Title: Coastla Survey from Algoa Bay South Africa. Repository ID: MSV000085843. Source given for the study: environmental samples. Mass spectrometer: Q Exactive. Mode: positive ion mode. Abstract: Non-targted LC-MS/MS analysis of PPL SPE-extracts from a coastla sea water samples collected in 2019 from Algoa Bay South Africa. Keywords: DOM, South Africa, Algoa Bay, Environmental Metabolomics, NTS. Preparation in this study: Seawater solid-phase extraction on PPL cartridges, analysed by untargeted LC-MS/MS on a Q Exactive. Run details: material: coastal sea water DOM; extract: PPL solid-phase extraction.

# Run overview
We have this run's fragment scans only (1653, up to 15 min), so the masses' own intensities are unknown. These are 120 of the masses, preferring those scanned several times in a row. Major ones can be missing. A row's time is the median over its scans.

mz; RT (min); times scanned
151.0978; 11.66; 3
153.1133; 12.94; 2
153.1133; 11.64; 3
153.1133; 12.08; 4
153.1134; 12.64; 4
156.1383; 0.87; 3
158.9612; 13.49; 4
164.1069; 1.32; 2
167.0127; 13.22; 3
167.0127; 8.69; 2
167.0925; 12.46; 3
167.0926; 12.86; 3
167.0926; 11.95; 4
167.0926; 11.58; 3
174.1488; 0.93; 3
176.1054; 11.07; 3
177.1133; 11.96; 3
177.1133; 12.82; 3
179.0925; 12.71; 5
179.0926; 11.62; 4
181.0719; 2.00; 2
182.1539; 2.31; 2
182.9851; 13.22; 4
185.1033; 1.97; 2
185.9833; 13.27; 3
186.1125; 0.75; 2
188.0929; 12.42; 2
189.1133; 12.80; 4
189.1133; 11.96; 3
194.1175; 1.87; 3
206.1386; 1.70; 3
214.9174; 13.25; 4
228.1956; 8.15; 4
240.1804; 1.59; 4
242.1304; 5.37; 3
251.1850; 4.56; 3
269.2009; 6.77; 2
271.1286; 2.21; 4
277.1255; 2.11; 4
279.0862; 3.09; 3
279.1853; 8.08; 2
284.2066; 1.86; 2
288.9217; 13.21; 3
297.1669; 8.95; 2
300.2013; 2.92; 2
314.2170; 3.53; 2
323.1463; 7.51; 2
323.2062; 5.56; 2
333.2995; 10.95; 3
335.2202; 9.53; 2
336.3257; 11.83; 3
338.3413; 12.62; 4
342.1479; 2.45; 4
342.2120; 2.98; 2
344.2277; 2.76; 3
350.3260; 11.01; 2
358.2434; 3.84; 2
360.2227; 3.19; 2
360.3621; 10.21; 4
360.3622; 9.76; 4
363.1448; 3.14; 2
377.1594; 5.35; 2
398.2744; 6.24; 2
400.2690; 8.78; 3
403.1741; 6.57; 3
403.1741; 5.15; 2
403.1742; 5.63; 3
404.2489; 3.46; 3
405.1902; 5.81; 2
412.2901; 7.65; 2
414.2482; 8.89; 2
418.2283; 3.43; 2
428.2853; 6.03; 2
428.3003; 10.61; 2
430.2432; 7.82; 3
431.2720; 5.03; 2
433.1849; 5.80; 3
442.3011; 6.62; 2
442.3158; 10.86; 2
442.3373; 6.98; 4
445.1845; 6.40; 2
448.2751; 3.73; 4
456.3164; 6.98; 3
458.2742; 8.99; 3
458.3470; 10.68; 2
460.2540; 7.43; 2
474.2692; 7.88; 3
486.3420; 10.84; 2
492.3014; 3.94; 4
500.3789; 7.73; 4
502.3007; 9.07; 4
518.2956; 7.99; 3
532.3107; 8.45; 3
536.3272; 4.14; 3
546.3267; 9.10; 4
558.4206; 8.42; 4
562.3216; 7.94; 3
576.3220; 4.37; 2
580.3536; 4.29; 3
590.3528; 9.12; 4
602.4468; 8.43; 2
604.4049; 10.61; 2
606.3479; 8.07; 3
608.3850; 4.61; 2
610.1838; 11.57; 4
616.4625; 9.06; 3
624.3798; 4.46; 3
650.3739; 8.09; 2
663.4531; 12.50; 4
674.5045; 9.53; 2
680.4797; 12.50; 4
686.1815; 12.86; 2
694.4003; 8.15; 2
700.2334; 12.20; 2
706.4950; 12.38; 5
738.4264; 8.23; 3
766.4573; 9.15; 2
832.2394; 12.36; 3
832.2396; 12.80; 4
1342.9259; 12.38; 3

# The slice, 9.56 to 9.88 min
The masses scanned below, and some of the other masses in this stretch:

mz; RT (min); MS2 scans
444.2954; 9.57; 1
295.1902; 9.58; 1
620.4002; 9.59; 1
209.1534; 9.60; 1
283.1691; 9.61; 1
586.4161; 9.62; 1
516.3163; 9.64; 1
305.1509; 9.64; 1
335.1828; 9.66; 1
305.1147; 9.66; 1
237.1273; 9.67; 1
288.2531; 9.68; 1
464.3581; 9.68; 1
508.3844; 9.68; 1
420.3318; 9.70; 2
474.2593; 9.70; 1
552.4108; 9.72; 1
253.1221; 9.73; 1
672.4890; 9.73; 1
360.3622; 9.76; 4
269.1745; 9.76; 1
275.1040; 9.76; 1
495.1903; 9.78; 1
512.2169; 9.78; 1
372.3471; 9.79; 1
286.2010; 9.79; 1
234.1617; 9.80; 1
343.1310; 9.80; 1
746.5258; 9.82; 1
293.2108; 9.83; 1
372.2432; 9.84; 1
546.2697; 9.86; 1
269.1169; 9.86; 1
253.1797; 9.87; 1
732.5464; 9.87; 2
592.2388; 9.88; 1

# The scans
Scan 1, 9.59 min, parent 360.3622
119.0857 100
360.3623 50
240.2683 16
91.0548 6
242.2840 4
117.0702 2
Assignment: Tentatively (4-ethylphenyl)methyl-dimethyl-tetradecylazanium, CCCCCCCCCCCCCC[N+](C)(C)Cc1ccc(CC)cc1 or a related isomer (C25H46N, [M]+). (p = 0.52). Class: Benzene and substituted derivatives.
Chance of each structure for C25H46N [M]+:
  (4-ethylphenyl)methyl-dimethyl-tetradecylazanium, CCCCCCCCCCCCCC[N+](C)(C)Cc1ccc(CC)cc1, p=49%
  other, p=51%
Annotated peaks:
  91.0548: C7H7+
  119.0857: C9H11+
  240.2683: C16H34N+
  360.3623: C25H46N+ precursor

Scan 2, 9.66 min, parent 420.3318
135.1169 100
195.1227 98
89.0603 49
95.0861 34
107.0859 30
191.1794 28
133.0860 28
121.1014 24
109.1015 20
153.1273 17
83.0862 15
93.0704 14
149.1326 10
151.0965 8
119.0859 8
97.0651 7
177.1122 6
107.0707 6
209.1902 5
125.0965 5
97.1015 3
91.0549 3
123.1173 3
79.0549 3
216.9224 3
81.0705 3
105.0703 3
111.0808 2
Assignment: C22H46NO6+; most likely C22H42O6 as [M+NH4]+. No structure assigned. (p = 0.91).
Annotated peaks:
  83.0862: C6H11+
  93.0704: C7H9+
  95.0861: C7H11+
  97.0651: C6H9O+
  107.0707: C4H11O3+
  107.0859: C8H11+
  109.1015: C8H13+
  119.0859: C9H11+
  121.1014: C9H13+
  125.0965: C8H13O+
  135.1169: C10H15+
  149.1326: C11H17+
  151.0965: C6H15O4+
  153.1273: C10H17O+
  191.1794: C14H23+
  195.1227: C8H19O5+
  209.1902: C14H25O+

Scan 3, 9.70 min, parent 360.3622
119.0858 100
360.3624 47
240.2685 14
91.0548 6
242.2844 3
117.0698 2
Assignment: Tentatively (4-ethylphenyl)methyl-dimethyl-tetradecylazanium, CCCCCCCCCCCCCC[N+](C)(C)Cc1ccc(CC)cc1 or a related isomer (C25H46N, [M]+). (p = 0.52). Class: Benzene and substituted derivatives.
Chance of each structure for C25H46N [M]+:
  (4-ethylphenyl)methyl-dimethyl-tetradecylazanium, CCCCCCCCCCCCCC[N+](C)(C)Cc1ccc(CC)cc1, p=49%
  other, p=51%
Annotated peaks:
  91.0548: C7H7+
  119.0858: C9H11+
  240.2685: C16H34N+
  360.3624: C25H46N+ precursor

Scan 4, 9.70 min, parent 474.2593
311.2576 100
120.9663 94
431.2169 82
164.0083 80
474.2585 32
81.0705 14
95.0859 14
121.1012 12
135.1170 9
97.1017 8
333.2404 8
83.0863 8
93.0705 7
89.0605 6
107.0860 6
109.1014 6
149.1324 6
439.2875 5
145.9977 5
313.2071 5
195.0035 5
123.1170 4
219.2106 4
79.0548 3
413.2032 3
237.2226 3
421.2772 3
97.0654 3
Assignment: Composition C21H42NNaO7P+; not identified further. (p = 0.99). Class: Glycerophospholipids.
Annotated peaks:
  81.0705: C6H9+
  83.0863: C6H11+
  89.0605: C4H9O2+
  93.0705: C7H9+
  95.0859: C7H11+
  97.1017: C7H13+
  107.0860: C8H11+
  109.1014: C8H13+
  121.1012: C9H13+
  135.1170: C10H15+
  145.9977: C2H6NNaO3P+
  149.1324: C11H17+
  164.0083: C2H8NNaO4P+
  195.0035: C3H9NaO6P+
  333.2404: C19H34NaO3+
  431.2169: C19H37NaO7P+
  474.2585: C21H42NNaO7P+ precursor

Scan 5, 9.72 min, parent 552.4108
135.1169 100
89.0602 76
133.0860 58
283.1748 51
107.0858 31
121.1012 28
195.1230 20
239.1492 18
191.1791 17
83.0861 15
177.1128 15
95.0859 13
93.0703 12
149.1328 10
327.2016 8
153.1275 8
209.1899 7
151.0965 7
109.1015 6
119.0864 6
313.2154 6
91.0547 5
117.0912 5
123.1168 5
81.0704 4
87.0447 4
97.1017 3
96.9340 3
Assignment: Ion formula probably C28H58NO9+. (p = 0.64).
Annotated peaks:
  81.0704: C6H9+
  83.0861: C6H11+
  89.0602: C4H9O2+
  91.0547: C7H7+
  93.0703: C7H9+
  95.0859: C7H11+
  107.0858: C8H11+
  109.1015: C8H13+
  117.0912: C6H13O2+
  119.0864: C9H11+
  121.1012: C9H13+
  123.1168: C9H15+
  133.0860: C6H13O3+
  135.1169: C10H15+
  149.1328: C11H17+
  151.0965: C6H15O4+
  153.1275: C10H17O+
  177.1128: C8H17O4+
  191.1791: C14H23+
  195.1230: C8H19O5+
  209.1899: C14H25O+
  239.1492: C10H23O6+
  283.1748: C12H27O7+
  327.2016: C14H31O8+

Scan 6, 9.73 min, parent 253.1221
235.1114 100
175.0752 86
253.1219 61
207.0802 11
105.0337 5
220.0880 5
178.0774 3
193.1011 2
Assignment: C17H17O2+; most likely C17H16O2 as [M+H]+. No structure assigned. (p = 0.99).
Annotated peaks:
  105.0337: C7H5O+
  175.0752: C11H11O2+
  207.0802: C15H11O+
  235.1114: C17H15O+
  253.1219: C17H17O2+ precursor

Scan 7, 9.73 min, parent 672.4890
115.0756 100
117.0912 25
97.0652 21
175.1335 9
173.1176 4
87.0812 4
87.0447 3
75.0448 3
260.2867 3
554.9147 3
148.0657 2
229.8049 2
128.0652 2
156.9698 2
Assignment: C33H70NO12+; most likely C33H66O12 as [M+NH4]+. No structure assigned. (p = 0.84).
Chance of each structure for C33H66O12 [M+NH4]+:
  CC(O)COC(C)COC(C)COC(C)COC(C)COC(C)COC(C)COC(C)COC(C)COC(C)COCC1CO1 (in silico), p=13%
  other, p=87%
Annotated peaks:
  97.0652: C6H9O+
  115.0756: C6H11O2+
  117.0912: C6H13O2+
  175.1335: C9H19O3+

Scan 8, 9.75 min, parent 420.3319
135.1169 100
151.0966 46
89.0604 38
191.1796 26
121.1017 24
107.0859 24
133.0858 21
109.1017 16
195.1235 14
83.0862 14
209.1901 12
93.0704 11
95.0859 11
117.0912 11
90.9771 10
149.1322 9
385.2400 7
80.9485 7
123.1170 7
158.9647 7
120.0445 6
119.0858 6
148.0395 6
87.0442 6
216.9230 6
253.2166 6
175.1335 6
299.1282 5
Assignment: C22H46NO6+; most likely C22H42O6 as [M+NH4]+. No structure assigned. A better scan would help confirm this. (p = 0.84).
Annotated peaks:
  83.0862: C6H11+
  87.0442: C4H7O2+
  93.0704: C7H9+
  95.0859: C7H11+
  107.0859: C8H11+
  109.1017: C8H13+
  117.0912: C6H13O2+
  119.0858: C9H11+
  121.1017: C9H13+
  123.1170: C9H15+
  135.1169: C10H15+
  149.1322: C11H17+
  151.0966: C6H15O4+
  175.1335: C9H19O3+
  191.1796: C14H23+
  195.1235: C8H19O5+
  209.1901: C14H25O+

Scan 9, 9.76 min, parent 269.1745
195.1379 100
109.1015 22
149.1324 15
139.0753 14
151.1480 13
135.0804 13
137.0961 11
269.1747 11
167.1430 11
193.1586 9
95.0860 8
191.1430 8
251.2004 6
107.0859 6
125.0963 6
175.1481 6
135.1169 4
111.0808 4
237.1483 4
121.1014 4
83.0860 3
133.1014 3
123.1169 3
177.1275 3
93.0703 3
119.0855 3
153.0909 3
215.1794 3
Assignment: C15H25O4+; most likely C15H24O4 as [M+H]+. No structure assigned. (p = 0.91).
Annotated peaks:
  95.0860: C7H11+
  107.0859: C8H11+
  109.1015: C8H13+
  111.0808: C7H11O+
  125.0963: C8H13O+
  135.0804: C9H11O+
  135.1169: C10H15+
  137.0961: C9H13O+
  139.0753: C8H11O2+
  149.1324: C11H17+
  151.1480: C11H19+
  167.1430: C11H19O+
  175.1481: C13H19+
  191.1430: C13H19O+
  193.1586: C13H21O+
  195.1379: C12H19O2+
  269.1747: C15H25O4+ precursor

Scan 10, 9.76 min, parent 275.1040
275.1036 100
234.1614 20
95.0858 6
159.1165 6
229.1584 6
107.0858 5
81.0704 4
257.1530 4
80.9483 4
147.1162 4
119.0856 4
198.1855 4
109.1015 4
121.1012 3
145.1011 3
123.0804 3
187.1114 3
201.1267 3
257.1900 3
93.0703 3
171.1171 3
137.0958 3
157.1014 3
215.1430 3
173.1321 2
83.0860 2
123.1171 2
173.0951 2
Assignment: Comes out with scan 6, and together they fit one molecule, C17H16O2, as [M+H]+ there and [M+Na]+ here. So this ion is probably C17H16NaO2+.

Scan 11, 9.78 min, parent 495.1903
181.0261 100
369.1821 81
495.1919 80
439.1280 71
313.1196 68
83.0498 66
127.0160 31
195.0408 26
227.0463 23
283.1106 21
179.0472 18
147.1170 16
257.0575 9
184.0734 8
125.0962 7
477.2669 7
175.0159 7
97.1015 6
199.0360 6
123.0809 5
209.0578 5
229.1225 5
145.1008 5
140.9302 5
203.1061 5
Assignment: Precursor loses C4H8 to 439.1280. By mass alone: 147.1170 C11H15+, 125.0962 C8H13O+, 123.0809 C8H11O+, 97.1015 C7H13+. Formula: undetermined. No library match.

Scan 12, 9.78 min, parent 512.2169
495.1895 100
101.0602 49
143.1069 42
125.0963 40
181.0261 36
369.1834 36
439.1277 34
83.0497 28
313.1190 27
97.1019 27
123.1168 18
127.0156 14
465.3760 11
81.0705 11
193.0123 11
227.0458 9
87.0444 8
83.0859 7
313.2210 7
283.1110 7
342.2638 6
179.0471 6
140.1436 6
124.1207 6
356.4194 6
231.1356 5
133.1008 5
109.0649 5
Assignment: Ion formula probably C25H31ClN7O3+. (p = 0.32).
Annotated peaks:
  81.0705: C6H9+
  83.0497: C5H7O+
  83.0859: C6H11+
  87.0444: C4H7O2+
  97.1019: C7H13+
  101.0602: C5H9O2+
  109.0649: C7H9O+
  123.1168: C9H15+
  125.0963: C8H13O+
  127.0156: C3H8ClO3+
  133.1008: C10H13+
  140.1436: C9H18N+
  143.1069: C8H15O2+
  179.0471: C7H12ClO3+
  193.0123: C4H6ClN4O3+
  227.0458: C12H7N2O3+
  231.1356: C11H15N6+
  313.1190: C12H18ClN6O2+
  369.1834: C22H21N6+
  439.1277: C21H20ClN6O3+

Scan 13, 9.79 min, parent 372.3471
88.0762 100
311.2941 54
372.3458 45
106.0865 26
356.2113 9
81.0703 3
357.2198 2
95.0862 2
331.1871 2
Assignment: C22H46NO3+; most likely C22H45NO3 as [M+H]+. No structure assigned. (p = 0.99). Class: Fatty Acyls.
Chance of each structure for C22H45NO3 [M+H]+:
  N,N-bis(2-hydroxyethyl)octadecanamide, CCCCCCCCCCCCCCCCCC(=O)N(CCO)CCO, p=14%
  2-(2-hydroxyethylamino)ethyl octadecanoate, CCCCCCCCCCCCCCCCCC(=O)OCCNCCO, p=14%
  other, p=72%
Annotated peaks:
  88.0762: C4H10NO+
  106.0865: C4H12NO2+
  311.2941: C20H39O2+
  372.3458: C22H46NO3+ precursor

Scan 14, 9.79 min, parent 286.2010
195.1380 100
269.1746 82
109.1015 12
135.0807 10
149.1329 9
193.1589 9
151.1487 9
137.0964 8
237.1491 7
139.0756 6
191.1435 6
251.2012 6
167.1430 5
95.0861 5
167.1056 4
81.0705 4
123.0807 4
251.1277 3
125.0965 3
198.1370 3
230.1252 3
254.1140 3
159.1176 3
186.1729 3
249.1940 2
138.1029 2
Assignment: Elutes with scan 9, and together they fit one molecule, C15H24O4, as [M+H]+ there and [M+NH4]+ here. That would make the ion C15H28NO4+.
Annotated peaks:
  95.0861: C7H11+
  109.1015: C8H13+
  135.0807: C9H11O+
  137.0964: C9H13O+
  139.0756: C8H11O2+
  149.1329: C11H17+
  151.1487: C11H19+
  167.1430: C11H19O+
  191.1435: C13H19O+
  193.1589: C13H21O+
  195.1380: C12H19O2+
  237.1491: C14H21O3+
  269.1746: C15H25O4+

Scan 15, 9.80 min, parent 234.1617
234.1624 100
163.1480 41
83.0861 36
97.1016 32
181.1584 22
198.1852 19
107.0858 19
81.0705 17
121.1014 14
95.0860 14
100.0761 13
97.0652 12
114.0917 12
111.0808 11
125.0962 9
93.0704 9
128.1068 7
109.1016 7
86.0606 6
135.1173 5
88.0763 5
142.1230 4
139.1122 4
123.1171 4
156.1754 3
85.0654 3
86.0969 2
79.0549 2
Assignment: Ion formula probably C12H25ClNO+. (p = 0.79).
Annotated peaks:
  79.0549: C6H7+
  81.0705: C6H9+
  83.0861: C6H11+
  85.0654: C5H9O+
  86.0606: C4H8NO+
  86.0969: C5H12N+
  88.0763: C4H10NO+
  93.0704: C7H9+
  95.0860: C7H11+
  97.0652: C6H9O+
  97.1016: C7H13+
  100.0761: C5H10NO+
  107.0858: C8H11+
  109.1016: C8H13+
  111.0808: C7H11O+
  114.0917: C6H12NO+
  121.1014: C9H13+
  123.1171: C9H15+
  125.0962: C8H13O+
  128.1068: C7H14NO+
  142.1230: C8H16NO+
  156.1754: C10H22N+
  198.1852: C12H24NO+
  234.1624: C12H25ClNO+ precursor

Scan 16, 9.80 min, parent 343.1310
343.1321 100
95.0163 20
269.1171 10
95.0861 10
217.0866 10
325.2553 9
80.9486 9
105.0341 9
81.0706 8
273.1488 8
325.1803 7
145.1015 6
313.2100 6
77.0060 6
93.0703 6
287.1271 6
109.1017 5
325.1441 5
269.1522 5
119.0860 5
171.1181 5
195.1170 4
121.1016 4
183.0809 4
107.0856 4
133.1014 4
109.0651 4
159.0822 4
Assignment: By mass alone: 145.1015 C11H13+, 133.1014 C10H13+, 121.1016 C9H13+, 119.0860 C9H11+, 109.1017 C8H13+, 109.0651 C7H9O+, 107.0856 C8H11+, 95.0861 C7H11+, 93.0703 C7H9+. Formula: undetermined. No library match.

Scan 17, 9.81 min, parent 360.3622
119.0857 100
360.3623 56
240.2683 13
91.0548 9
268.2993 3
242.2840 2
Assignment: Composition C25H46N+; not identified further. (p = 1.00). Class: Benzene and substituted derivatives.
Annotated peaks:
  91.0548: C7H7+
  119.0857: C9H11+
  240.2683: C16H34N+
  360.3623: C25H46N+ precursor

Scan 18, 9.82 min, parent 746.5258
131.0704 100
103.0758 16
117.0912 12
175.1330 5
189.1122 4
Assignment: C36H76NO14+; most likely C36H72O14 as [M+NH4]+. No structure assigned. (p = 0.74).
Chance of each structure for C36H72O14 [M+NH4]+:
  CC(O)COC(C)COC(C)COC(C)COC(C)COC(C)COC(C)COC(C)COC(C)COC(C)COC(C)COC(C)C(=O)O (in silico), p=10%
  CC(O)COC(C)COC(C)COC(C)COC(C)COC(C)COC(C)COC(C)COC(C)COC(C)COC(C)COCCC(=O)O, p=5%
  other, p=85%
Annotated peaks:
  103.0758: C5H11O2+
  117.0912: C6H13O2+
  131.0704: C6H11O3+
  175.1330: C9H19O3+
  189.1122: C9H17O4+

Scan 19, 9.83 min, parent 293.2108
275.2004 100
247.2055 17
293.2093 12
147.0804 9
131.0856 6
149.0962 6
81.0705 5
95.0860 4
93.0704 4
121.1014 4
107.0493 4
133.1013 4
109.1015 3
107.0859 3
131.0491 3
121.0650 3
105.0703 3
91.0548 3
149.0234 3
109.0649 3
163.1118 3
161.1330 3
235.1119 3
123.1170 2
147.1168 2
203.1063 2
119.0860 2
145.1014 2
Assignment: Composition C18H29O3+; not identified further. (p = 1.00).
Annotated peaks:
  81.0705: C6H9+
  95.0860: C7H11+
  131.0856: C10H11+
  147.0804: C10H11O+
  149.0962: C10H13O+
  247.2055: C17H27O+
  275.2004: C18H27O2+
  293.2093: C18H29O3+ precursor

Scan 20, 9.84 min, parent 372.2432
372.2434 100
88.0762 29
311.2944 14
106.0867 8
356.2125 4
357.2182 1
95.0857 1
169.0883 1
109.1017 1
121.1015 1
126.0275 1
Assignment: By mass alone: 106.0867 C4H12NO2+, 88.0762 C4H10NO+. Formula: undetermined. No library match.

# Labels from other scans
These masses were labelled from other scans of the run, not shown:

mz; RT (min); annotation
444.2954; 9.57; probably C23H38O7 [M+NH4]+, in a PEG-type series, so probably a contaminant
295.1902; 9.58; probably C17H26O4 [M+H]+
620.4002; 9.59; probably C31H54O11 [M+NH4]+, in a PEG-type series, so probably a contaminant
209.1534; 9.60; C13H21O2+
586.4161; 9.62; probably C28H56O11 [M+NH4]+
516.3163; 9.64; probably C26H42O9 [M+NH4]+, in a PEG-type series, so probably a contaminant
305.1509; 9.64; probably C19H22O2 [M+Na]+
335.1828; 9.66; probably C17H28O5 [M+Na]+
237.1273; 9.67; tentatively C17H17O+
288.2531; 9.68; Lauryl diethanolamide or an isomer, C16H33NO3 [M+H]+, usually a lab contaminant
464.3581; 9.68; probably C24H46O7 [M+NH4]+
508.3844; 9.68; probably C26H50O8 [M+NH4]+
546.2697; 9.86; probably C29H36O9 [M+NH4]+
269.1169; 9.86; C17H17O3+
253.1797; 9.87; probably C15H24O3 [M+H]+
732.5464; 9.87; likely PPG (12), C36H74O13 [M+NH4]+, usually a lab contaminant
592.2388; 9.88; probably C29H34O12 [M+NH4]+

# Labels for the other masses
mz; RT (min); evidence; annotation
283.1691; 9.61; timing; probably [M+H]+ of the molecule that gives 305.1509 (C19H22O2)
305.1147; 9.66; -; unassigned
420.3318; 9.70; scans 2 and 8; probably C22H42O6 [M+NH4]+
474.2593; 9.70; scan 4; C21H42NNaO7P+
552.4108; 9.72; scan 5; tentatively C28H58NO9+
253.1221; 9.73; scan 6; probably C17H16O2 [M+H]+
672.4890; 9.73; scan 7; probably C33H66O12 [M+NH4]+
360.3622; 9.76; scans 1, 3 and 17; tentatively (4-ethylphenyl)methyl-dimethyl-tetradecylazanium or an isomer, C25H46N [M]+, usually a lab contaminant
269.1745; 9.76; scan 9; probably C15H24O4 [M+H]+
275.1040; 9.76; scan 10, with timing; probably [M+Na]+ of the molecule that gives 253.1221 (C17H16O2)
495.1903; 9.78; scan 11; unassigned
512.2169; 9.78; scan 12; tentatively C25H31ClN7O3+
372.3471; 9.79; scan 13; probably C22H45NO3 [M+H]+
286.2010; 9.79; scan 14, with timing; probably [M+NH4]+ of the molecule that gives 269.1745 (C15H24O4)
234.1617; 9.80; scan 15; tentatively C12H25ClNO+
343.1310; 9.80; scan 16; unassigned
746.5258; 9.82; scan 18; probably C36H72O14 [M+NH4]+
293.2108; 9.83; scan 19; C18H29O3+
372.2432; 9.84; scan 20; unassigned

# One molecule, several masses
- At 9.64 min, 2 masses probably come from one molecule, C19H22O2: 305.1509 [M+Na]+ and 283.1691 [M+H]+.
- At 9.73 min, 2 masses probably come from one molecule, C17H16O2: 253.1221 [M+H]+ and 275.1040 [M+Na]+.
- At 9.76 min, 2 masses probably come from one molecule, C15H24O4: 269.1745 [M+H]+ and 286.2010 [M+NH4]+.